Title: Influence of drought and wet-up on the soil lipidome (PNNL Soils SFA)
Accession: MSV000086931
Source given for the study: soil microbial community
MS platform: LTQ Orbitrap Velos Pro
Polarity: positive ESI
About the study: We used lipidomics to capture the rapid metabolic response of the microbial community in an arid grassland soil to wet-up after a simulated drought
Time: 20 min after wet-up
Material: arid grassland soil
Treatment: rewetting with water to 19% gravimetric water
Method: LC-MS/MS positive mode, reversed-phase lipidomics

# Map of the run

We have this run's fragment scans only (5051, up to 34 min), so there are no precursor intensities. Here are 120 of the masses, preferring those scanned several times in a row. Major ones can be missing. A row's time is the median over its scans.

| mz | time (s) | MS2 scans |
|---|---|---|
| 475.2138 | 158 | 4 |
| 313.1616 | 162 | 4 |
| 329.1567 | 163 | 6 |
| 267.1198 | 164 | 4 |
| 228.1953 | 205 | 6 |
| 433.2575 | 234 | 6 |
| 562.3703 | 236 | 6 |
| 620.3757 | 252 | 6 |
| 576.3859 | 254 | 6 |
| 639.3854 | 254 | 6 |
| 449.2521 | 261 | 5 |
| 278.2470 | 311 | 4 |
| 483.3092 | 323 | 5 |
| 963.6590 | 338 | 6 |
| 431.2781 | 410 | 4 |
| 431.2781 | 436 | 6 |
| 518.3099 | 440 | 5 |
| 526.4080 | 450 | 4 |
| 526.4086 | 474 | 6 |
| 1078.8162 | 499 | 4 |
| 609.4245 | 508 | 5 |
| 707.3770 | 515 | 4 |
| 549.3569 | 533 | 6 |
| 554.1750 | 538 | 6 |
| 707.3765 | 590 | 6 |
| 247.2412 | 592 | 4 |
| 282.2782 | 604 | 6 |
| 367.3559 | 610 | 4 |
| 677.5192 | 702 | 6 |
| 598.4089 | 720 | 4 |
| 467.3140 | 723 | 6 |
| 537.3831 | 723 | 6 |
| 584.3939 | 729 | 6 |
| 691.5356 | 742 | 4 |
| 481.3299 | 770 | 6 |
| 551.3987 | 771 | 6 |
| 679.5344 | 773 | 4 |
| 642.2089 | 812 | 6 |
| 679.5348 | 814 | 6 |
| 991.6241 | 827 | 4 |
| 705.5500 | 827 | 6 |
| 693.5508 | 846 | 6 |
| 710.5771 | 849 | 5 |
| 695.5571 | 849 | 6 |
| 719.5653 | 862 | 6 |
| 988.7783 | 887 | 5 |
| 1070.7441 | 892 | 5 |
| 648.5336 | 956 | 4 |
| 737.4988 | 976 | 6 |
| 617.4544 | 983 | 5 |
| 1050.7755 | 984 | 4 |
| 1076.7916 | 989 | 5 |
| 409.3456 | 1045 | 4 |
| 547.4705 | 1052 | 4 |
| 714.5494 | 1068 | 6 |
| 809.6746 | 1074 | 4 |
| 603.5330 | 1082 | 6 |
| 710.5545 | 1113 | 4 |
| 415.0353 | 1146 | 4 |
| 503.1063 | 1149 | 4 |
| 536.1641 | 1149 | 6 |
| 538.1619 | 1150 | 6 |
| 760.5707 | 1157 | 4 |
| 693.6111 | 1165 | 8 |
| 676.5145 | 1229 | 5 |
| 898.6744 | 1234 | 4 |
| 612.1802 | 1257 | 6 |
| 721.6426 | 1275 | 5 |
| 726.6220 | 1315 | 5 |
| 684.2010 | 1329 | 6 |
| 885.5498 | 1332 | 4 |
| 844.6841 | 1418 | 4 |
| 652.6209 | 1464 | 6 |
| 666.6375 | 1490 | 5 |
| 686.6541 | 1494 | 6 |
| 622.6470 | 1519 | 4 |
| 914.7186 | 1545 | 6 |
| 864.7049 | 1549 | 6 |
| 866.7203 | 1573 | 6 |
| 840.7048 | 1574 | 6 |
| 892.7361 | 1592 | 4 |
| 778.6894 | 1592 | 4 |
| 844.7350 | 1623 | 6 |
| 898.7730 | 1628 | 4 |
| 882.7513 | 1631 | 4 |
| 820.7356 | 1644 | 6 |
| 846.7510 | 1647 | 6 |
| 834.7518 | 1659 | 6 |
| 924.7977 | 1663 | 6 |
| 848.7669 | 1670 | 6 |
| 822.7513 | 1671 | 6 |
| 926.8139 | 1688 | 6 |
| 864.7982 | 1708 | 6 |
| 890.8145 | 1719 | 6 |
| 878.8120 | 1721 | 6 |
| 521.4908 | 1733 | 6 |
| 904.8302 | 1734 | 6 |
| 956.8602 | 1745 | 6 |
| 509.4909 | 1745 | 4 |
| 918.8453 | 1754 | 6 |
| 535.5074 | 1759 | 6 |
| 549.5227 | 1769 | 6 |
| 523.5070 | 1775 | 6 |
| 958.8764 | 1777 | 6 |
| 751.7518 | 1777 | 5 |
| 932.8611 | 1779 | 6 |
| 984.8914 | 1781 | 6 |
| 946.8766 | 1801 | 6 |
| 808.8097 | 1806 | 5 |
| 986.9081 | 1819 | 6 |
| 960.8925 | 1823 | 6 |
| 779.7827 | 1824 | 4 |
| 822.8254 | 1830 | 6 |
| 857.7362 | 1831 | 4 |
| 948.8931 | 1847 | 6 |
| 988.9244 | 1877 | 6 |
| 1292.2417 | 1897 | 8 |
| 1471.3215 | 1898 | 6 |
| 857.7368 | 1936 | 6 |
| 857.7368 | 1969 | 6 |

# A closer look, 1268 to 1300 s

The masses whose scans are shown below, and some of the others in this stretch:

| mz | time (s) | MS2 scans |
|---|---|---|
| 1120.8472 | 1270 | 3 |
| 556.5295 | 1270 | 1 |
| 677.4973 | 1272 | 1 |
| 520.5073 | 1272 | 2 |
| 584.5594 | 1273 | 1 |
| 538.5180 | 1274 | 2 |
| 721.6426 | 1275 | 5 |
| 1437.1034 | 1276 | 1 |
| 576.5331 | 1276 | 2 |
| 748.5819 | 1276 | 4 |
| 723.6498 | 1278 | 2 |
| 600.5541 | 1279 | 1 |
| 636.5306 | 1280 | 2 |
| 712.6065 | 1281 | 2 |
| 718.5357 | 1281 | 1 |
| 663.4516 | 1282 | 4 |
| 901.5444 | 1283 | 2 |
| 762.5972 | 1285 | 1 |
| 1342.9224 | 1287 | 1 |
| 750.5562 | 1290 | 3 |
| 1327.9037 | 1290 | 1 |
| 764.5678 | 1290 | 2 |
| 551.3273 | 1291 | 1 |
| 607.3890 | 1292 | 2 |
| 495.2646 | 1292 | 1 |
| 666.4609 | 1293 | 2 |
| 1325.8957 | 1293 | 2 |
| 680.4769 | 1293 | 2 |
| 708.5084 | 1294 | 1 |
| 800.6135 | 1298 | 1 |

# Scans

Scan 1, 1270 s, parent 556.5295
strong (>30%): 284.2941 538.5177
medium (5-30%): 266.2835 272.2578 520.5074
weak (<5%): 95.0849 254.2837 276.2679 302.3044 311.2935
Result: Likely the lipid Cer 34:0;O3 (C34H69NO4, [M+H]+). (p = 0.89).
Peaks:
- 266.2835 C18H36N+
- 272.2578 C16H34NO2+
- 284.2941 C18H38NO+
- 520.5074 C34H66NO2+
- 538.5177 C34H68NO3+

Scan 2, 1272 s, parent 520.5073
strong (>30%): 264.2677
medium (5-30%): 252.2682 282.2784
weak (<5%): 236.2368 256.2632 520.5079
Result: The ion is C34H66NO2+. (p = 1.00).
Peaks:
- 252.2682 C17H34N+
- 264.2677 C18H34N+
- 282.2784 C18H36NO+
- 520.5079 C34H66NO2+ precursor

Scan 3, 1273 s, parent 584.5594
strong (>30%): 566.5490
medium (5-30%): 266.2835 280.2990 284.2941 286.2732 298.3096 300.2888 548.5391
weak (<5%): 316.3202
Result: Tentatively the lipid Cer 36:0;O3 (C36H73NO4, [M+H]+). (p = 0.54).
Peaks:
- 266.2835 C18H36N+
- 280.2990 C19H38N+
- 284.2941 C18H38NO+
- 286.2732 C17H36NO2+
- 298.3096 C19H40NO+
- 300.2888 C18H38NO2+
- 548.5391 C36H70NO2+
- 566.5490 C36H72NO3+

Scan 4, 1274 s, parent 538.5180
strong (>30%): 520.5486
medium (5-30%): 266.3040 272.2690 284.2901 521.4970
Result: Comes out with scan 1, and together they fit one molecule, C34H69NO4, as [M+H]+ there and [M+H-H2O]+ here. So this ion is probably C34H68NO3+.

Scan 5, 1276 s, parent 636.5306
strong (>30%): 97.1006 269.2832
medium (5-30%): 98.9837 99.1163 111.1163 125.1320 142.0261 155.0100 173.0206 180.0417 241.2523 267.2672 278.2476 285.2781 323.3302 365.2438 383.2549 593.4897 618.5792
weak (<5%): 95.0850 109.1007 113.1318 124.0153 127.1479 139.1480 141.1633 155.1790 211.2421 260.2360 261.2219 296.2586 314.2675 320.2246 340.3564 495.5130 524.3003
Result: The ion is C35H75NO6P+. (p = 0.98).
Peaks:
- 97.1006 C7H13+
- 98.9837 H4O4P+
- 99.1163 C7H15+
- 111.1163 C8H15+
- 113.1318 C8H17+
- 125.1320 C9H17+
- 139.1480 C10H19+
- 142.0261 C2H9NO4P+
- 155.0100 C3H8O5P+
- 173.0206 C3H10O6P+
- 180.0417 C5H11NO4P+
- 241.2523 C16H33O+
- 260.2360 C18H30N+
- 267.2672 C18H35O+
- 269.2832 C18H37O+
- 278.2476 C18H32NO+
- 285.2781 C18H37O2+
- 296.2586 C18H34NO2+
- 314.2675 C18H36NO3+
- 323.3302 C22H43O+
- 365.2438 C18H38O5P+
- 383.2549 C18H40O6P+
- 593.4897 C33H70O6P+

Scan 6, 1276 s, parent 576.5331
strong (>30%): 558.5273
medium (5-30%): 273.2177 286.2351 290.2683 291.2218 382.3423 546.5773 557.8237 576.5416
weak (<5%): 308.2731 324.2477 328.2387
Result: The ion is C37H70NO3+. A better scan would help confirm this.

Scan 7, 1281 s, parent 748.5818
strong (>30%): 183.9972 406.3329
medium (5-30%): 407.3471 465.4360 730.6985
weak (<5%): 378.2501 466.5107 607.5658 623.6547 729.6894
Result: The ion is C41H83NO8P+. A better scan would help confirm this.

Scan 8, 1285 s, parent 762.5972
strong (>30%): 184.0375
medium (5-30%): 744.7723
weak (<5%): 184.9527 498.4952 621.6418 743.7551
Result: Best ion formula, uncertain: C42H85NO8P+.

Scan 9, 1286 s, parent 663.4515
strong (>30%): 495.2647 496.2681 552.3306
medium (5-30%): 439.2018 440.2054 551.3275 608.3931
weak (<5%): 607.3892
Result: The ion is C42H64O4P+. Some main peaks are unassigned, so the spectrum may be mixed.

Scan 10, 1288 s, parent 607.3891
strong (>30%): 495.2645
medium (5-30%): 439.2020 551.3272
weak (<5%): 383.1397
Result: Ion C38H56O4P+, likely [M+H]+ of C38H55O4P; structure open. (p = 0.88).
Possible structures for C38H55O4P [M+H]+ (probability):
- 0.16 CC(C)(C)c1ccc(OP(=O)(Oc2ccc(C(C)(C)C)cc2C(C)(C)C)Oc2ccc(C(C)(C)C)cc2C(C)(C)C)cc1 (in silico)
- 0.04 (2-tert-butylphenyl) bis(2,4-ditert-butylphenyl) phosphate, CC(C)(C)c1ccc(OP(=O)(Oc2ccccc2C(C)(C)C)Oc2ccc(C(C)(C)C)cc2C(C)(C)C)c(C(C)(C)C)c1
- 0.80 other
Peaks:
- 439.2020 C26H32O4P+
- 495.2645 C30H40O4P+
- 551.3272 C34H48O4P+

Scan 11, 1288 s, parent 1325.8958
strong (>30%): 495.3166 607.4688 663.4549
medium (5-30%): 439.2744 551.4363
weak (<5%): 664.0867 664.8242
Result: Best ion formula, uncertain: C84H127O8P2+. This ion alone may not settle the call. Some main peaks are unassigned, so the spectrum may be mixed.

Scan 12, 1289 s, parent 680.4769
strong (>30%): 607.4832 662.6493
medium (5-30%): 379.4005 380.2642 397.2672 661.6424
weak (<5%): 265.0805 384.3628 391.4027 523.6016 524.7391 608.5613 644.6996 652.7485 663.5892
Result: Best ion formula, uncertain: C42H67NO4P+. This ion alone may not settle the call. Some main peaks are unassigned, so the spectrum may be mixed.

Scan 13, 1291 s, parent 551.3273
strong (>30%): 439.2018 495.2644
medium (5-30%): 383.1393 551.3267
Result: Ion C34H48O4P+, likely [M+H]+ of C34H47O4P; structure open. (p = 0.75).
Possible structures for C34H47O4P [M+H]+ (probability):
- 0.28 bis(2,4-ditert-butylphenyl) phenyl phosphate, CC(C)(C)c1ccc(OP(=O)(Oc2ccccc2)Oc2ccc(C(C)(C)C)cc2C(C)(C)C)c(C(C)(C)C)c1
- 0.03 CC(C)(C)c1ccc(OP(=O)(Oc2ccc(C(C)(C)C)cc2)Oc2ccc(C(C)(C)C)cc2C(C)(C)C)cc1 (in silico)
- 0.69 other
Peaks:
- 383.1393 C22H24O4P+
- 439.2018 C26H32O4P+
- 495.2644 C30H40O4P+
- 551.3267 C34H48O4P+ precursor

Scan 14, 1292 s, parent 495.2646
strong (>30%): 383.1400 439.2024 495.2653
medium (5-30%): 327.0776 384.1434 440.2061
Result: Tentatively tris(4-tert-butylphenyl) phosphate, CC(C)(C)c1ccc(OP(=O)(Oc2ccc(C(C)(C)C)cc2)Oc2ccc(C(C)(C)C)cc2)cc1 (C30H39O4P, [M+H]+). (p = 0.54).
Possible structures for C30H39O4P [M+H]+ (probability):
- 0.54 tris(4-tert-butylphenyl) phosphate, CC(C)(C)c1ccc(OP(=O)(Oc2ccc(C(C)(C)C)cc2)Oc2ccc(C(C)(C)C)cc2)cc1
- 0.09 Tris(tert-butylphenyl) phosphate, CC(C)(C)c1ccccc1OP(=O)(Oc1ccccc1C(C)(C)C)Oc1ccccc1C(C)(C)C
- 0.06 tris[4-(2-methylpropyl)phenyl] phosphate, CC(C)Cc1ccc(OP(=O)(Oc2ccc(CC(C)C)cc2)Oc2ccc(CC(C)C)cc2)cc1
- 0.31 other
Peaks:
- 327.0776 C18H16O4P+
- 383.1400 C22H24O4P+
- 439.2024 C26H32O4P+
- 495.2653 C30H40O4P+ precursor

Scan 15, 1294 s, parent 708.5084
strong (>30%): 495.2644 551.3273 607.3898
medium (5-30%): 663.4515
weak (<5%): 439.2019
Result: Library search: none. Ranked ion formulas (unconfirmed): C44H71NO4P+ 0.13. Mass differences fit C2H7N to 663.4515.

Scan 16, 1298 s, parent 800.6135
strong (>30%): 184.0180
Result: Best ion formula, uncertain: C45H87NO8P+. Some main peaks are unassigned, so the spectrum may be mixed.

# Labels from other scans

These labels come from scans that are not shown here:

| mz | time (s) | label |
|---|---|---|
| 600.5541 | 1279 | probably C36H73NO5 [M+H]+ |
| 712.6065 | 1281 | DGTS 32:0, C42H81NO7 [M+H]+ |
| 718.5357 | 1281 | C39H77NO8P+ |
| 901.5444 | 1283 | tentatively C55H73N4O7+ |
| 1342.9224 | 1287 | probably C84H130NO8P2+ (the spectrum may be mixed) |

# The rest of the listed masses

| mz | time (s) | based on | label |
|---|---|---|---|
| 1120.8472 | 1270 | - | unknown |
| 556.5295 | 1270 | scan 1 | likely Cer 34:0;O3, C34H69NO4 [M+H]+ |
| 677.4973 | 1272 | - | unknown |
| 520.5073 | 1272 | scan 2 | C34H66NO2+ |
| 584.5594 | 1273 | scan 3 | tentatively Cer 36:0;O3, C36H73NO4 [M+H]+ |
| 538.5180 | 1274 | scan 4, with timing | probably [M+H-H2O]+ of the molecule that gives 556.5295 (likely Cer 34:0;O3) |
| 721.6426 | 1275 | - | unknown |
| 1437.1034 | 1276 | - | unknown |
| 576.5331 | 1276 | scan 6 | probably C37H70NO3+ |
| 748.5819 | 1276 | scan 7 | probably C41H83NO8P+ |
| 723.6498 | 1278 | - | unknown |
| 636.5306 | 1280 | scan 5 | C35H75NO6P+ |
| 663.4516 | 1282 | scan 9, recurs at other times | probably C42H64O4P+ (the spectrum may be mixed) (perhaps background, or a peak's tail) |
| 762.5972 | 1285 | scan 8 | tentatively C42H85NO8P+ |
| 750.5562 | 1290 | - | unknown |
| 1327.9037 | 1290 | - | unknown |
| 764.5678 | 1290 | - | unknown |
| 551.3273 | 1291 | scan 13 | probably C34H47O4P [M+H]+ |
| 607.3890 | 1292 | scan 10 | probably C38H55O4P [M+H]+ |
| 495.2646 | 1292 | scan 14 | tentatively tris(4-tert-butylphenyl) phosphate, C30H39O4P [M+H]+, usually a lab contaminant |
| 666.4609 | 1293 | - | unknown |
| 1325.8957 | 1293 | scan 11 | tentatively C84H127O8P2+ (the spectrum may be mixed) |
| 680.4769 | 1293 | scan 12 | tentatively C42H67NO4P+ (the spectrum may be mixed) |
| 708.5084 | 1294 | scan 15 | unknown |
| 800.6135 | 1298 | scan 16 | tentatively C45H87NO8P+ (the spectrum may be mixed) |

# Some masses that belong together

- At 1270 s, 2 masses probably come from one molecule, likely Cer 34:0;O3 (C34H69NO4): 556.5295 [M+H]+ and 538.5180 [M+H-H2O]+.